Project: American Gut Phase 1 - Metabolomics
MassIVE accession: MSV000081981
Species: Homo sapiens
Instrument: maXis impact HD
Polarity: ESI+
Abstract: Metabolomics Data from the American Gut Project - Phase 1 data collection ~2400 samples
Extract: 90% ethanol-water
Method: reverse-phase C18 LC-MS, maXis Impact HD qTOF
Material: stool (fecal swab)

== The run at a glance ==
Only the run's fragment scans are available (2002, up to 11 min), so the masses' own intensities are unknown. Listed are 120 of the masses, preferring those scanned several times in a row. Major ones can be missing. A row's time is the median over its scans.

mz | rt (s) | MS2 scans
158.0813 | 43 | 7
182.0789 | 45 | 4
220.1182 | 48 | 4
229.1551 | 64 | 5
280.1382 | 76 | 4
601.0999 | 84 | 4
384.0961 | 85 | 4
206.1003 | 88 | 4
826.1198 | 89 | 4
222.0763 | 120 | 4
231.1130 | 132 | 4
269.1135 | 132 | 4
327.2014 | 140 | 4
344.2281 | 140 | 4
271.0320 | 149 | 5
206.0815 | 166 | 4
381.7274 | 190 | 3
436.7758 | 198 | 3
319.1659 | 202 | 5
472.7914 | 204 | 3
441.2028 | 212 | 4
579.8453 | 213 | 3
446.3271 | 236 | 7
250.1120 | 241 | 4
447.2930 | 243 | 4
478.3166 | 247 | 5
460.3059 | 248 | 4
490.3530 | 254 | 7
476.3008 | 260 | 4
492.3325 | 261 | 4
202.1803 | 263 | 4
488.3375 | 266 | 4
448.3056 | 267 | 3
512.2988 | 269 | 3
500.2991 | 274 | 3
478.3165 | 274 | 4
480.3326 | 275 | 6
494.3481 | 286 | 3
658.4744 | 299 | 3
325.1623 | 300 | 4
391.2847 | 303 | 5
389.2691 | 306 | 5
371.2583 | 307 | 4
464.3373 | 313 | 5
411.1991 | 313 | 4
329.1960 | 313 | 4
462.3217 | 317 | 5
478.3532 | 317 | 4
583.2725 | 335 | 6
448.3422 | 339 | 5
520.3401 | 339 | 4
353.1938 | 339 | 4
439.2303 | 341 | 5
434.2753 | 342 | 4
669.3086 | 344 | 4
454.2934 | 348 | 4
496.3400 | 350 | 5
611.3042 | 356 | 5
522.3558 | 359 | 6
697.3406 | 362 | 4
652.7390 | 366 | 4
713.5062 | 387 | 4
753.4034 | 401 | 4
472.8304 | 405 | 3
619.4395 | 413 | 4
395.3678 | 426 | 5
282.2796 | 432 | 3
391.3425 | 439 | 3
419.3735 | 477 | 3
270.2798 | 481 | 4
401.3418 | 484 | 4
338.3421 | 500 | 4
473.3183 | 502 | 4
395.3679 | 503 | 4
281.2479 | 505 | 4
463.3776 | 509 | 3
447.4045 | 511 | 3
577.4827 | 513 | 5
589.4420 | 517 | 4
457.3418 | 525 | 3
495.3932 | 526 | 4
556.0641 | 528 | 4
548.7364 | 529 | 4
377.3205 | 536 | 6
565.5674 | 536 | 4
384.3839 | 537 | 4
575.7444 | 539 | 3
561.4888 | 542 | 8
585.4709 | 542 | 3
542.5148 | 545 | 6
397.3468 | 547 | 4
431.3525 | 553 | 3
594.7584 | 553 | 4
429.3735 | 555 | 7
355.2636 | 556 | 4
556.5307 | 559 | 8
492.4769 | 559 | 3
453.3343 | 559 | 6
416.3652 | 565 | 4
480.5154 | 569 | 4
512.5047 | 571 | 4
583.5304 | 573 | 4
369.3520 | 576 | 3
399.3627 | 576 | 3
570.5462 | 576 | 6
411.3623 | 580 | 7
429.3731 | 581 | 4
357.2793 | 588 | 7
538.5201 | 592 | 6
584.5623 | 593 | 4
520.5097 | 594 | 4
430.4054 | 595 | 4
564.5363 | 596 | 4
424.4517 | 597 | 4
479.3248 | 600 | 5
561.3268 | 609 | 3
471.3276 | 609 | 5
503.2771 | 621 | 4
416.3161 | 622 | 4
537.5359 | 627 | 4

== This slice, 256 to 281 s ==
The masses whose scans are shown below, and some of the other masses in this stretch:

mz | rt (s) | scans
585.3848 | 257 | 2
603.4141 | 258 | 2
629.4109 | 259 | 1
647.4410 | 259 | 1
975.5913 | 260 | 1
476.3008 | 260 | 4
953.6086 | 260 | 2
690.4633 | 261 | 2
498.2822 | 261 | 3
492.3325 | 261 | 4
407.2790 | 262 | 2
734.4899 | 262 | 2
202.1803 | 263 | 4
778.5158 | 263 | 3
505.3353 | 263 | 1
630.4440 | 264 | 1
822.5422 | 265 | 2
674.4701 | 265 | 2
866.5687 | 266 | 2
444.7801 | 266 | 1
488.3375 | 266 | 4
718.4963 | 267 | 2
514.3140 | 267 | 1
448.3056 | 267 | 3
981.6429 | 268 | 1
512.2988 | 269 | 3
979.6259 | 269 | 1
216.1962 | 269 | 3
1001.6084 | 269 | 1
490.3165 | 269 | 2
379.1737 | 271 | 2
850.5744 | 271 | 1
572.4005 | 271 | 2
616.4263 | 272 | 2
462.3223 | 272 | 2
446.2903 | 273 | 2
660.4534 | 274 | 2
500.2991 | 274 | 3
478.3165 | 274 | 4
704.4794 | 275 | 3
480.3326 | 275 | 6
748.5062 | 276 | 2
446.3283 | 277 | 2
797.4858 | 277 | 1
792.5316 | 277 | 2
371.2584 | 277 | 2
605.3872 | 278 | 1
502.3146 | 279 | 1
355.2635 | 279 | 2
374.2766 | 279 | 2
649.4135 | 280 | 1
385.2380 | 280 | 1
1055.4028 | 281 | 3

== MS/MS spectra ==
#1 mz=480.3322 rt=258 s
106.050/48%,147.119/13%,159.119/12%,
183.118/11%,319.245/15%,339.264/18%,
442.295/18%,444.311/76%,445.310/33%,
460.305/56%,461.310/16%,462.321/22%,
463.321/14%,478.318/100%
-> Precursor loses H2O to 462.321, 2 H2O to 444.311. Low-mass fragments fit 106.050 C3H8NO3+. No confident formula. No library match.

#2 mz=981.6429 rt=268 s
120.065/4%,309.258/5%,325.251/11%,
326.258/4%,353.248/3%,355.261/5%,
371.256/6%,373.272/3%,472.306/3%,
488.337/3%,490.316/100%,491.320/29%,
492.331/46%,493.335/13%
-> Tentatively Ser-DCA, CC(CCC(=O)NC(CO)C(=O)O)C1CCC2C3CCC4CC(O)CCC4(C)C3CC(O)C12C or a related isomer (C27H45NO6, [2M+Na]+). Another ion of the same compound would help confirm this.
Peak formulas, by exact mass:
  m/z 309.258 C23H33+
  m/z 325.251 C23H33O+
  m/z 355.261 C22H36NaO2+
  m/z 371.256 C22H36NaO3+
  m/z 490.316 C28H44NO6+

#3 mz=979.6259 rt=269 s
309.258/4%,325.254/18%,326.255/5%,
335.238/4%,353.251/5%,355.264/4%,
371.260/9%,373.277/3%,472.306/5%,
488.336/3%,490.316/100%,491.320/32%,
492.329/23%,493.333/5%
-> Best ion formula, uncertain: C56H87N2O12+. Class: Steroids and steroid derivatives. Another ion of the same compound would help confirm this.
Peak formulas, by exact mass:
  m/z 309.258 C23H33+
  m/z 472.306 C28H42NO5+
  m/z 490.316 C28H44NO6+

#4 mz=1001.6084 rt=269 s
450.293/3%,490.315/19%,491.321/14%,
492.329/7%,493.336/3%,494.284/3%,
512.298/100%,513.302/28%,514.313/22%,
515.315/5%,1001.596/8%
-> Composition C56H86N2NaO12+; not identified further. Class: Steroids and steroid derivatives. Another ion of the same compound would help confirm this.
Peak formulas, by exact mass:
  m/z 491.321 C25H47O9+
  m/z 492.329 C26H47NNaO6+
  m/z 512.298 C28H43NNaO6+
  m/z 514.313 C28H45NNaO6+
  m/z 1001.596 precursor

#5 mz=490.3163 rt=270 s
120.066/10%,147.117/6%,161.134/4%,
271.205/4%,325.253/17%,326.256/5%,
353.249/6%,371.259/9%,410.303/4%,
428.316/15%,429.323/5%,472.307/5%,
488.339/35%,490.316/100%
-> Composition C28H44NO6+; not identified further. Class: Steroids and steroid derivatives.
Peak formulas, by exact mass:
  m/z 120.066 C4H10NO3+
  m/z 147.117 C11H15+
  m/z 271.205 C19H27O+
  m/z 325.253 C23H33O+ (C5H11NO5 lost)
  m/z 371.259 C24H35O3+ (C4H9NO3 lost)
  m/z 410.303 C24H42O5+•
  m/z 428.316 C27H42NO3+ (CH2O3 lost)
  m/z 490.316 precursor

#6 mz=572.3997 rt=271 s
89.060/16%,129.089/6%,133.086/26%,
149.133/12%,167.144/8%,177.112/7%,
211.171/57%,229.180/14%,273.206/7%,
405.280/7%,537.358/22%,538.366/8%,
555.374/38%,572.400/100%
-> Best ion formula, uncertain: C27H58NO11+. This spectrum alone may not be enough to confirm it.
Peak formulas, by exact mass:
  m/z 89.060 C4H9O2+
  m/z 133.086 C6H13O3+
  m/z 149.133 C11H17+
  m/z 177.112 C8H17O4+
  m/z 229.180 C13H25O3+
  m/z 273.206 C15H29O4+
  m/z 555.374 C27H55O11+ (NH3 lost)
  m/z 572.400 precursor

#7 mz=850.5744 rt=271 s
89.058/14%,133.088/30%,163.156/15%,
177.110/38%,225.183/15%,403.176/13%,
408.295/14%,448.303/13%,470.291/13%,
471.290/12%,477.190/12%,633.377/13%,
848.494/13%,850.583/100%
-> Low-mass fragments fit 163.156 C6H19N4O+. No confident formula. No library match.

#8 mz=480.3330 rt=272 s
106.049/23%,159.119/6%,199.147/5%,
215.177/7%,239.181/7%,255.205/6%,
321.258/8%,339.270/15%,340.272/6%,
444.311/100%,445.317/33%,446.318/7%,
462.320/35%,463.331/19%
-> [M+H]+ of C27H45NO6; probably Ser-DCA, CC(CCC(=O)NC(CO)C(=O)O)C1CCC2C3CCC4CC(O)CCC4(C)C3CC(O)C12C or a near isomer. Class: Steroids and steroid derivatives.
Peak formulas, by exact mass:
  m/z 106.049 C3H8NO3+
  m/z 199.147 C15H19+
  m/z 321.258 C24H33+
  m/z 444.311 C27H42NO4+ (2 H2O lost)
  m/z 445.317 C27H43NO4+•
  m/z 462.320 C27H44NO5+ (H2O lost)
Ranked candidates for C27H45NO6 [M+H]+:
  0.18 Ser-DCA, CC(CCC(=O)NC(CO)C(=O)O)C1CCC2C3CCC4CC(O)CCC4(C)C3CC(O)C12C
  0.82 other

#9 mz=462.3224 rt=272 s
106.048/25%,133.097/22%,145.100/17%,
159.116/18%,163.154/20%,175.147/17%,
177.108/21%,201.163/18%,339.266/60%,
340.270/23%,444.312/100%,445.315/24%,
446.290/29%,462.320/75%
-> Elutes with scan 8, and together they fit one molecule, C27H45NO6, as [M+H]+ there and [M+H-H2O]+ here. That would make the ion C27H44NO5+.

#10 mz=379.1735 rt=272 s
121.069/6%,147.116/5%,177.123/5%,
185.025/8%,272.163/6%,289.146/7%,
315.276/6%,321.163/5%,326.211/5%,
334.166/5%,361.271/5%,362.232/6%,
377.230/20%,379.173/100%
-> Composition C18H28NaO7+; not identified further. A better scan would help confirm this.

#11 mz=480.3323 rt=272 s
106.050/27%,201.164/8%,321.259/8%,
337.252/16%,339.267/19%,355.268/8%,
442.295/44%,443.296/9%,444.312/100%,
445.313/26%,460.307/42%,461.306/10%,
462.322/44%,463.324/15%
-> Composition C27H46NO6+; not identified further. Class: Steroids and steroid derivatives.
Peak formulas, by exact mass:
  m/z 106.050 C3H8NO3+
  m/z 201.164 C15H21+
  m/z 337.252 C24H33O+
  m/z 339.267 C24H35O+
  m/z 444.312 C27H42NO4+ (2 H2O lost)
  m/z 462.322 C27H44NO5+ (H2O lost)

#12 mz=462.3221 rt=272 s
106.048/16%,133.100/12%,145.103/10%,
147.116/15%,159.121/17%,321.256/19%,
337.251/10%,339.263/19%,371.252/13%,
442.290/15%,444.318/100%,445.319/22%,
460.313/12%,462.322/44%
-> Appears at about the same time as scan 8, and the two masses fit one molecule, C27H45NO6, as [M+H]+ there and [M+H-H2O]+ here. The ion is then C27H44NO5+.

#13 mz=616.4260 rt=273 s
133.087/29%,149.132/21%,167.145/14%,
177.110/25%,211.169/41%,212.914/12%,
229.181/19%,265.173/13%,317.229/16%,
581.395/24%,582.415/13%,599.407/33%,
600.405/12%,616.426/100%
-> Low-mass fragments fit 149.132 C11H17+. No confident formula. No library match.

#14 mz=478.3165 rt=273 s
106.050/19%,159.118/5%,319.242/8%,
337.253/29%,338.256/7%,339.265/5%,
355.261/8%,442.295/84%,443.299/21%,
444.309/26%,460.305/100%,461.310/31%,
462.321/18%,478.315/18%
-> Ion C27H44NO6+, likely [M+H]+ of C27H43NO6; structure open. Class: Steroids and steroid derivatives.
Peak formulas, by exact mass:
  m/z 106.050 C3H8NO3+
  m/z 319.242 C24H31+
  m/z 337.253 C24H33O+
  m/z 442.295 C27H40NO4+ (2 H2O lost)
  m/z 460.305 C27H42NO5+ (H2O lost)
  m/z 478.315 precursor

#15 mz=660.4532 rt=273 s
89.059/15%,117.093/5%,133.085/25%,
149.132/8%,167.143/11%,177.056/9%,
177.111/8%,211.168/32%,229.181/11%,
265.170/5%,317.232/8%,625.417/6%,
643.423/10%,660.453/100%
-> Low-mass fragments fit 167.143 C11H19O+. No confident formula. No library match.

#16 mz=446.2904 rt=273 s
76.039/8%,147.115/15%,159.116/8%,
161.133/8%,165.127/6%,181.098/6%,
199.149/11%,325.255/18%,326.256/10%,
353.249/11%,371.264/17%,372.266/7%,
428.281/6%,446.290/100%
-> Best ion formula, uncertain: C26H40NO5+.

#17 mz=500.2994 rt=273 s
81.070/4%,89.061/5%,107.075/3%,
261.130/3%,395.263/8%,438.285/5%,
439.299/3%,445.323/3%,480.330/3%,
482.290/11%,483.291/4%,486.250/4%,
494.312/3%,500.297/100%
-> Comes out with scan 14, and together they fit one molecule, C27H43NO6, as [M+H]+ there and [M+Na]+ here. The ion is then C27H43NNaO6+.

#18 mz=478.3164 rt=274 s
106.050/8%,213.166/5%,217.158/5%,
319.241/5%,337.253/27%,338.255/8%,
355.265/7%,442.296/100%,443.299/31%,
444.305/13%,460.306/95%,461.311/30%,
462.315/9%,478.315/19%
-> Ion C27H44NO6+, likely [M+H]+ of C27H43NO6; structure open. Class: Steroids and steroid derivatives.
Peak formulas, by exact mass:
  m/z 106.050 C3H8NO3+
  m/z 217.158 C15H21O+
  m/z 319.241 C24H31+
  m/z 337.253 C24H33O+
  m/z 442.296 C27H40NO4+ (2 H2O lost)
  m/z 460.306 C27H42NO5+ (H2O lost)
  m/z 478.315 precursor

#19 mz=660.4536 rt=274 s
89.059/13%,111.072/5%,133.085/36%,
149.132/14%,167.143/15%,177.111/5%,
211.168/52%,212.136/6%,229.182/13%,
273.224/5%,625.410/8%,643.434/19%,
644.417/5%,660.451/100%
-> Low-mass fragments fit 167.143 C11H19O+, 149.132 C11H17+. No confident formula. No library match.

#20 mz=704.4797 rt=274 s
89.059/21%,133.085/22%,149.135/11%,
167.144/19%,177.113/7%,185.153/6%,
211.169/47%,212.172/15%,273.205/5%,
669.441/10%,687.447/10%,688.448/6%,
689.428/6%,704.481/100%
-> Precursor loses H2O + NH3 to 669.441. Low-mass fragments fit 133.085 C6H13O3+, 89.059 C4H9O2+. Possible markers: 133.085 (polyethylene glycol unit), 89.059 (polyethylene glycol unit). No confident formula. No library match.

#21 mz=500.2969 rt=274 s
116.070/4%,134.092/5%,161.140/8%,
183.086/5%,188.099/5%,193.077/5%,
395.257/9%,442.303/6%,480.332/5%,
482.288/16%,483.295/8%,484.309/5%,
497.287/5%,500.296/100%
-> Elutes with scan 14, and together they fit one molecule, C27H43NO6, as [M+H]+ there and [M+Na]+ here. From this scan alone: Low-mass fragments fit 161.140 C6H17N4O+, 116.070 C5H10NO2+. No confident formula. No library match.

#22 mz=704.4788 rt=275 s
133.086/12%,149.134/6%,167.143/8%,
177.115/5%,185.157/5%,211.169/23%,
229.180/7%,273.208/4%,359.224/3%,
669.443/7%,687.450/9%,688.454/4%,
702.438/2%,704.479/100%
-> Precursor loses NH3 to 687.450. Low-mass fragments fit 167.143 C11H19O+, 133.086 C6H13O3+. Possible markers: 133.086 (polyethylene glycol unit). No confident formula. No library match.

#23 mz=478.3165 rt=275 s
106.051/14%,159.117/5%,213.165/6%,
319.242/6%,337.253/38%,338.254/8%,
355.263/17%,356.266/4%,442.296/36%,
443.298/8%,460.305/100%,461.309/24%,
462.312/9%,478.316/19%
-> Ion C27H44NO6+, likely [M+H]+ of C27H43NO6; structure open. Class: Steroids and steroid derivatives.
Peak formulas, by exact mass:
  m/z 106.051 C3H8NO3+
  m/z 159.117 C12H15+
  m/z 319.242 C24H31+
  m/z 337.253 C24H33O+
  m/z 355.263 C24H35O2+ (C3H9NO4 lost)
  m/z 442.296 C27H40NO4+ (2 H2O lost)
  m/z 460.305 C27H42NO5+ (H2O lost)
  m/z 478.316 precursor

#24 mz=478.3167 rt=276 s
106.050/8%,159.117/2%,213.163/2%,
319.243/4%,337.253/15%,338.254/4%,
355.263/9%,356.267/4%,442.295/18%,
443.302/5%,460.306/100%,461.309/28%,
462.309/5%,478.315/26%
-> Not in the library, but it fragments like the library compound (CC(CCC(=O)OCCN)C1CCC2C3CCC4CC(=O)CCC4(C)C3CC(O)C12C) offset by +43.9898 = +CO2. So [M+H]+ of C27H43NO6. The link is tentative.
Peak formulas, by exact mass:
  m/z 106.050 C3H8NO3+
  m/z 159.117 C12H15+
  m/z 213.163 C16H21+
  m/z 337.253 C24H33O+
  m/z 355.263 C24H35O2+ (C3H9NO4 lost)
  m/z 442.295 C27H40NO4+ (2 H2O lost)
  m/z 460.306 C27H42NO5+ (H2O lost)
  m/z 478.315 precursor

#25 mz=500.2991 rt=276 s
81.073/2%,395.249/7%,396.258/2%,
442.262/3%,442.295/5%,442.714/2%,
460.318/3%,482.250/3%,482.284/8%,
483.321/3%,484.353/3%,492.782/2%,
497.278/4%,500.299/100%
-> Comes out with scan 14, and together they fit one molecule, C27H43NO6, as [M+H]+ there and [M+Na]+ here. So this ion is probably C27H43NNaO6+.

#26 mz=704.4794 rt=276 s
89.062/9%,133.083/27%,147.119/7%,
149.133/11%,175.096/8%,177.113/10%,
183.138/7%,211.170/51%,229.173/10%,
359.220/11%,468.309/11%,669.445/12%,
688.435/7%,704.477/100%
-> No confident formula. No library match.

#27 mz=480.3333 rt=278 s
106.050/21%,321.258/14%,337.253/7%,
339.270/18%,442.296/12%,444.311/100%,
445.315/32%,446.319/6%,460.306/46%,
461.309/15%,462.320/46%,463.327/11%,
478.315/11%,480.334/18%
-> [M+H]+ of C27H45NO6; probably Ser-DCA, CC(CCC(=O)NC(CO)C(=O)O)C1CCC2C3CCC4CC(O)CCC4(C)C3CC(O)C12C or a near isomer. Class: Steroids and steroid derivatives.
Peak formulas, by exact mass:
  m/z 106.050 C3H8NO3+
  m/z 321.258 C24H33+
  m/z 337.253 C24H33O+
  m/z 444.311 C27H42NO4+ (2 H2O lost)
  m/z 462.320 C27H44NO5+ (H2O lost)
  m/z 480.334 precursor

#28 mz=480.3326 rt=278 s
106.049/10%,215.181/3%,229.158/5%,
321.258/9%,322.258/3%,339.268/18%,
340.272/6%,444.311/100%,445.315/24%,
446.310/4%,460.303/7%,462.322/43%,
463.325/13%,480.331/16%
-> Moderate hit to Ser-DCA, CC(CCC(=O)NC(CO)C(=O)O)C1CCC2C3CCC4CC(O)CCC4(C)C3CC(O)C12C; C27H45NO6 as [M+H]+. The formula is firmer than the structure. Alternative with the same formula: Ser-CDCA (CC(CCC(=O)NC(CO)C(=O)O)C1CCC2C3C(O)CC4CC(O)CCC4(C)C3CCC12C).
Peak formulas, by exact mass:
  m/z 229.158 C16H21O+
  m/z 321.258 C24H33+
  m/z 339.268 C24H35O+
  m/z 444.311 C27H42NO4+ (2 H2O lost)
  m/z 462.322 C27H44NO5+ (H2O lost)
  m/z 480.331 precursor

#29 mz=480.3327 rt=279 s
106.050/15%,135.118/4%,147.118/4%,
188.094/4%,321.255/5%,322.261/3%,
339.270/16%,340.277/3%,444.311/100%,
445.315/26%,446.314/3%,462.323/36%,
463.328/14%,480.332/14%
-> [M+H]+ of C27H45NO6; probably Ser-DCA, CC(CCC(=O)NC(CO)C(=O)O)C1CCC2C3CCC4CC(O)CCC4(C)C3CC(O)C12C or a near isomer. Class: Steroids and steroid derivatives.
Peak formulas, by exact mass:
  m/z 106.050 C3H8NO3+
  m/z 444.311 C27H42NO4+ (2 H2O lost)
  m/z 480.332 precursor
Ranked candidates for C27H45NO6 [M+H]+:
  0.18 Ser-DCA, CC(CCC(=O)NC(CO)C(=O)O)C1CCC2C3CCC4CC(O)CCC4(C)C3CC(O)C12C
  0.82 other

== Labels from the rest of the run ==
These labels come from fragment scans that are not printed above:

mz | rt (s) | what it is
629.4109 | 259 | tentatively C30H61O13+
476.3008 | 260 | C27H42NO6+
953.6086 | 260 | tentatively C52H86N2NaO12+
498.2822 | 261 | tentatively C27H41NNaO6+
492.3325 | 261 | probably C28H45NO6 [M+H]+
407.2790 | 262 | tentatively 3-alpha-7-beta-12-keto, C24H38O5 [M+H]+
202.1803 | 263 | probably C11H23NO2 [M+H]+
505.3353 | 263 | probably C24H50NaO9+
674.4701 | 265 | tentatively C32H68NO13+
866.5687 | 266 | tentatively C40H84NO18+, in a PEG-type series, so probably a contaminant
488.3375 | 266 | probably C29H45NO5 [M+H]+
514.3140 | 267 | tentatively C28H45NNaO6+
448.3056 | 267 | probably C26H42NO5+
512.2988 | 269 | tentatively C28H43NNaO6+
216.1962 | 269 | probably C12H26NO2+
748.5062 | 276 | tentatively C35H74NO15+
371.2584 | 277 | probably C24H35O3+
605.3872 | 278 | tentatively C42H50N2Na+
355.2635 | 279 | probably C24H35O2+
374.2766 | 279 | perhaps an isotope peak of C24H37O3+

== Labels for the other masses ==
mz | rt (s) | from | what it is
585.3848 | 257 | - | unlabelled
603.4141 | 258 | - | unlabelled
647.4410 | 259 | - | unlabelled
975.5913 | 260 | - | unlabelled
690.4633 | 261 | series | probably an ethoxylated polymer, one of a series with steps of C2H4O
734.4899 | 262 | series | probably an ethoxylated polymer, one of a series with steps of C2H4O
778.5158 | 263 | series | probably an ethoxylated polymer, one of a series with steps of C2H4O
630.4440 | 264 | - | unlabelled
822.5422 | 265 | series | probably an ethoxylated polymer, one of a series with steps of C2H4O
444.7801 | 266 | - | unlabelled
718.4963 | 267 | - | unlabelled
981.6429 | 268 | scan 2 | tentatively Ser-DCA or an isomer, C27H45NO6 [2M+Na]+
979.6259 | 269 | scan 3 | tentatively C56H87N2O12+
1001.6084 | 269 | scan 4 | probably C56H86N2NaO12+
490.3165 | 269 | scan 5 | C28H44NO6+
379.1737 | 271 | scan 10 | probably C18H28NaO7+
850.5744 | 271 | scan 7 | unlabelled
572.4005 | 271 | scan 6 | tentatively C27H58NO11+
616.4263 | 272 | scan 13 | unlabelled
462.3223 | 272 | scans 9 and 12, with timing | probably [M+H-H2O]+ of the molecule that gives 480.3326 (likely Ser-DCA or an isomer)
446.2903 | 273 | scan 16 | tentatively C26H40NO5+
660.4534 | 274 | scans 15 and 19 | unlabelled
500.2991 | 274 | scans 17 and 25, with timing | probably [M+Na]+ of the molecule that gives 478.3165 (C27H43NO6)
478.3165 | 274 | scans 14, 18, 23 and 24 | probably C27H43NO6 [M+H]+
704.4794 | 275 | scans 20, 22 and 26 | unlabelled
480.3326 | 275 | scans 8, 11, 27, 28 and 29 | likely Ser-DCA or an isomer, C27H45NO6 [M+H]+
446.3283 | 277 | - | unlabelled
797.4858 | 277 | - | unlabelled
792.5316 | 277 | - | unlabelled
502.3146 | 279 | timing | probably [M+Na]+ of the molecule that gives 480.3326 (likely Ser-DCA or an isomer)
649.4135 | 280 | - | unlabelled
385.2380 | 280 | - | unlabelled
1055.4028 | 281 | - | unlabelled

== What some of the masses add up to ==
- At 274 s, 2 masses probably come from one molecule, C27H43NO6: 478.3165 [M+H]+ and 500.2991 [M+Na]+.
- At 275 s, 3 masses probably come from one molecule, likely Ser-DCA or an isomer (C27H45NO6): 480.3326 [M+H]+, 502.3146 [M+Na]+ and 462.3223 [M+H-H2O]+.